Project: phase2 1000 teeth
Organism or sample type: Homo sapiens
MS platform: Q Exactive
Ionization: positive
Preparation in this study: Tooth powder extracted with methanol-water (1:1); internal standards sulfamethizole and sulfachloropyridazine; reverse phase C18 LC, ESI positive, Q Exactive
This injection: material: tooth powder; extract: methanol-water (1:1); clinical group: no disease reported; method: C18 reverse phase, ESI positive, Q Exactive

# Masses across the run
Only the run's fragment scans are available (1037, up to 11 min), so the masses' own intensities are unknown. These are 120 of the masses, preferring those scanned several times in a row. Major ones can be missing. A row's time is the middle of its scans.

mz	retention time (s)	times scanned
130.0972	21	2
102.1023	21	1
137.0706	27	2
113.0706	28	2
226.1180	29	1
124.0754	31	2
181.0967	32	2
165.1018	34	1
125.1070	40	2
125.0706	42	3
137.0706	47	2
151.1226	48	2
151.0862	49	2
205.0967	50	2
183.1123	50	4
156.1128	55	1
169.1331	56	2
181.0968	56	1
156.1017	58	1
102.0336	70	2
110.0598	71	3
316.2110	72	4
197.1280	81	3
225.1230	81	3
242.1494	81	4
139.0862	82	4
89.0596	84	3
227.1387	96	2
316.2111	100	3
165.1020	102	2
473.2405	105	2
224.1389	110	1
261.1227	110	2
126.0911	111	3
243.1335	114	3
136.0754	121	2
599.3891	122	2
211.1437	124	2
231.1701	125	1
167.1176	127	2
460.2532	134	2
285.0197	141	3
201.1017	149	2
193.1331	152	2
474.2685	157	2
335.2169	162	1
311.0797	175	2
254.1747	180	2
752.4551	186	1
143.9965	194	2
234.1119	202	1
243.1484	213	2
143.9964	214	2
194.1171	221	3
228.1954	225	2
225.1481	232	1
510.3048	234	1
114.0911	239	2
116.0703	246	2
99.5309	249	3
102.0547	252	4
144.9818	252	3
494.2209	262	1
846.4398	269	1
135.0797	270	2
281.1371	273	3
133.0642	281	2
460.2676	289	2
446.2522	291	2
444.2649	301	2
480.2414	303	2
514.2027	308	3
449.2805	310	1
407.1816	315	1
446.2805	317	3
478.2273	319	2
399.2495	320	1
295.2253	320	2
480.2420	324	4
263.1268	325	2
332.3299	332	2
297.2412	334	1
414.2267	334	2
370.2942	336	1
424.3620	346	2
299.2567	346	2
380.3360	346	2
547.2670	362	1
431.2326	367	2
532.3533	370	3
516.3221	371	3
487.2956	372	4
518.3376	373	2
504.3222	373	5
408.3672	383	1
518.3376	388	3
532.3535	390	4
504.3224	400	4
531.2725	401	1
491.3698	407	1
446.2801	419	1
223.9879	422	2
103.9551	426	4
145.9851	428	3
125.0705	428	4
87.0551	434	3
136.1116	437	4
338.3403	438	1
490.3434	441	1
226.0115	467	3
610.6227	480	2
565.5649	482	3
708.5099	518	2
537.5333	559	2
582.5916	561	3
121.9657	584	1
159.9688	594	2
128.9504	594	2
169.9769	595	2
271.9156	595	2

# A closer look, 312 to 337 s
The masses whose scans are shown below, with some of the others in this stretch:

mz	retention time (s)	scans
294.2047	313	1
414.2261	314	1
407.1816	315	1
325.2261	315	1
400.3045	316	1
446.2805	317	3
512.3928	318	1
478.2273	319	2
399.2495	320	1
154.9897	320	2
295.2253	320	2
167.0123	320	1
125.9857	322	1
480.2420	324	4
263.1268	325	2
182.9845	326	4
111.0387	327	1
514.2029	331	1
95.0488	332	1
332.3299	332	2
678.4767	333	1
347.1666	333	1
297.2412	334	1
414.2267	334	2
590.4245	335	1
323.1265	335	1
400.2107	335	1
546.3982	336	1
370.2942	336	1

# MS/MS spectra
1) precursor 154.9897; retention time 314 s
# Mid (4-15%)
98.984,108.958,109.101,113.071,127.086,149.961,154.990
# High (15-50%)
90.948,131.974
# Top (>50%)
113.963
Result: Reads as inorganic or metal-containing ion.

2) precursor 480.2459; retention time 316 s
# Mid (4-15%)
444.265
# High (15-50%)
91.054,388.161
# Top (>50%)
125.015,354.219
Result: Tentative composition C25H36NO8+. What was isolated is the M+2 isotope of that ion.

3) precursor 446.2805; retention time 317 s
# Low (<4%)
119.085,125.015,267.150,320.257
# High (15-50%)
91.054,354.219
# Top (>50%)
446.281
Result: Tentatively Strepthonium A, CC(C)(C)CC(C)(C)c1ccc(OCCOCC[N+](C)(C)Cc2ccccc2)c(Cl)c1 (C27H41ClNO2, [M]+). Likely class: Benzene and substituted derivatives.
Ranked candidates for C27H41ClNO2 [M]+: Strepthonium A, CC(C)(C)CC(C)(C)c1ccc(OCCOCC[N+](C)(C)Cc2ccccc2)c(Cl)c1 65%; something else 35%
Peak formulas, by exact mass: 446.281 C27H41ClNO2+ precursor; 354.219 C20H33ClNO2+; 267.150 C16H24ClO+; 125.015 C7H6Cl+; 91.054 C7H7+

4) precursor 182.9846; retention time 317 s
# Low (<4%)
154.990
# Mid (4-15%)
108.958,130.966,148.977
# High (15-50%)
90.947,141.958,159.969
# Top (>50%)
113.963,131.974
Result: Reads as inorganic or metal-containing ion.

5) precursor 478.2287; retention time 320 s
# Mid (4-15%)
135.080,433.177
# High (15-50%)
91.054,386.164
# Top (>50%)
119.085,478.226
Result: Low-mass fragments fit 119.085 C9H11+, 91.054 C7H7+. Tentative formulas, best first: C21H36NO11+, score 0.27. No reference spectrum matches.

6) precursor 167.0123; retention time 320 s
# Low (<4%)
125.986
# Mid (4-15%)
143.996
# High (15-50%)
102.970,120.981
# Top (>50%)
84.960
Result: Reads as inorganic or metal-containing ion.

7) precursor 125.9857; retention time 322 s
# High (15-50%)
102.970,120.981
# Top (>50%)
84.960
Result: Reads as calcium adduct ion (CaC3H4NO2+).

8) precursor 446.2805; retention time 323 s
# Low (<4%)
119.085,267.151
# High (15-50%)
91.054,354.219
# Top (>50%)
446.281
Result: Tentatively Strepthonium A, CC(C)(C)CC(C)(C)c1ccc(OCCOCC[N+](C)(C)Cc2ccccc2)c(Cl)c1 (C27H41ClNO2, [M]+). Likely class: Benzene and substituted derivatives.
Ranked candidates for C27H41ClNO2 [M]+: Strepthonium A, CC(C)(C)CC(C)(C)c1ccc(OCCOCC[N+](C)(C)Cc2ccccc2)c(Cl)c1 65%; something else 35%
Peak formulas, by exact mass: 446.281 C27H41ClNO2+ precursor; 354.219 C20H33ClNO2+; 267.151 C16H24ClO+; 119.085 C9H11+; 91.054 C7H7+

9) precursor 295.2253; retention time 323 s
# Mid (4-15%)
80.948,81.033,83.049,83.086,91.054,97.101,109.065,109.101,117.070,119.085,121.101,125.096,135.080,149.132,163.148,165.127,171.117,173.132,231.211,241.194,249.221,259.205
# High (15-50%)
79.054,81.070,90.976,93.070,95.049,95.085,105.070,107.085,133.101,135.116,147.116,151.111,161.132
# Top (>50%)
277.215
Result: A weak lead: FA 18:3;O, C18H30O3, [M+H]+.
Peak formulas, by exact mass: 277.215 C18H29O2+; 259.205 C18H27O+; 249.221 C17H29O+; 241.194 C18H25+; 231.211 C17H27+; 165.127 C11H17O+; 163.148 C12H19+; 161.132 C12H17+; 151.111 C10H15O+; 149.132 C11H17+; 147.116 C11H15+; 135.116 C10H15+; 135.080 C9H11O+; 133.101 C10H13+; 125.096 C8H13O+; 121.101 C9H13+; 119.085 C9H11+; 117.070 C9H9+; 109.101 C8H13+; 109.065 C7H9O+; 107.085 C8H11+; 105.070 C8H9+; 97.101 C7H13+; 95.085 C7H11+; 95.049 C6H7O+; 93.070 C7H9+; 91.054 C7H7+; 83.086 C6H11+; 83.049 C5H7O+; 81.070 C6H9+; 81.033 C5H5O+; 79.054 C6H7+

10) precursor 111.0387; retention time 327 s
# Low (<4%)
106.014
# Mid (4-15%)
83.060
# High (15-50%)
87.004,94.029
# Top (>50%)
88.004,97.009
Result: Formula: undetermined. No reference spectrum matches.

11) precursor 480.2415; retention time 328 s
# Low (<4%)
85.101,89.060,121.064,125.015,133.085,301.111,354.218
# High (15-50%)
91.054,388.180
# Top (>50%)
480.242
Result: Tentative formulas, best first: C21H38NO11+, score 0.71. Assuming C21H38NO11+: assigned product ions: 388.180 C14H30NO11+, 301.111 C10H21O10+, 133.085 C6H13O3+, 121.064 C8H9O+, 91.054 C7H7+, 89.060 C4H9O2+. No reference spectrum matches.

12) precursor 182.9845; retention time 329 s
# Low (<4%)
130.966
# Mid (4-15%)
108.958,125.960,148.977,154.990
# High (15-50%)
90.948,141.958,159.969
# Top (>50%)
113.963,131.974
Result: Reads as inorganic or metal-containing ion.

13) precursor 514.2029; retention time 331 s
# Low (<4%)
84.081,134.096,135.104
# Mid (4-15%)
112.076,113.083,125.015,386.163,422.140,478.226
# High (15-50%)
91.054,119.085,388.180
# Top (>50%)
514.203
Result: Losses from the precursor: HCl to 478.226. Low-mass fragments fit 134.096 C9H12N+, 119.085 C9H11+, 112.076 C6H10NO+, 91.054 C7H7+, 84.081 C5H10N+. Formula: undetermined. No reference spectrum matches.

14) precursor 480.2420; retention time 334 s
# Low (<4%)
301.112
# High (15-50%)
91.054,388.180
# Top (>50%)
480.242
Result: Tentative formulas, best first: C21H38NO11+, score 0.82. Assuming C21H38NO11+: assigned ions: 388.180 C14H30NO11+, 301.112 C10H21O10+, 91.054 C7H7+. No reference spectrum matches.

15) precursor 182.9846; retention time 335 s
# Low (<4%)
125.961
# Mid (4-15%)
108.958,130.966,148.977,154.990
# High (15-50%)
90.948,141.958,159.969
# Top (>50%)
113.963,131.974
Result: Reads as inorganic or metal-containing ion.

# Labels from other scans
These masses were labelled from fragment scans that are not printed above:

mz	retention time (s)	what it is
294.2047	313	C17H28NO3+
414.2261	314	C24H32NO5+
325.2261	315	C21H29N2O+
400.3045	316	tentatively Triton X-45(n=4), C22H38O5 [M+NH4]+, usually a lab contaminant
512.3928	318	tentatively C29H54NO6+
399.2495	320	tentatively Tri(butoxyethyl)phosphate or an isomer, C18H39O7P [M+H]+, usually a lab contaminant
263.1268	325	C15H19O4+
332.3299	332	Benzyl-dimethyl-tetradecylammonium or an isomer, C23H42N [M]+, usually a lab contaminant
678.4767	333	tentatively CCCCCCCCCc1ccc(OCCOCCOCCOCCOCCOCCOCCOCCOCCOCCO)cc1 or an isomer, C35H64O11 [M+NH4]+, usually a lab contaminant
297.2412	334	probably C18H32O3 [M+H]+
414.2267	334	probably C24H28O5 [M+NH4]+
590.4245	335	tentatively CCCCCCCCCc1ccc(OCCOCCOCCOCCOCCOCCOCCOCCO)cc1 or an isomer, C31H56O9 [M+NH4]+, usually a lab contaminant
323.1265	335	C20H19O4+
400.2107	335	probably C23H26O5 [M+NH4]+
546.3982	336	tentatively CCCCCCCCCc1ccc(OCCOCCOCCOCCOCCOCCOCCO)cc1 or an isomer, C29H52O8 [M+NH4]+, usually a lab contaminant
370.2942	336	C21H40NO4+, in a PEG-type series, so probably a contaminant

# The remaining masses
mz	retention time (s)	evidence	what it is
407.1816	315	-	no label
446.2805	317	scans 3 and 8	tentatively Strepthonium A, C27H41ClNO2 [M]+
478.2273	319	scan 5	no label
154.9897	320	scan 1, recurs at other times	probably an inorganic or metal-containing ion (perhaps background, or a peak's tail)
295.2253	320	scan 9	tentatively FA 18:3;O, C18H30O3 [M+H]+
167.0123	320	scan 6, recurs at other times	probably an inorganic or metal-containing ion (perhaps background, or a peak's tail)
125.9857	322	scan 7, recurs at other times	probably a calcium adduct ion (perhaps background, or a peak's tail)
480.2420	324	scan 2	perhaps an isotope peak of C25H36NO8+
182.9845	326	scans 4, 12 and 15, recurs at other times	probably an inorganic or metal-containing ion (perhaps background, or a peak's tail)
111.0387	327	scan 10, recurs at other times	no label (perhaps background, or a peak's tail)
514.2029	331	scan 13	no label
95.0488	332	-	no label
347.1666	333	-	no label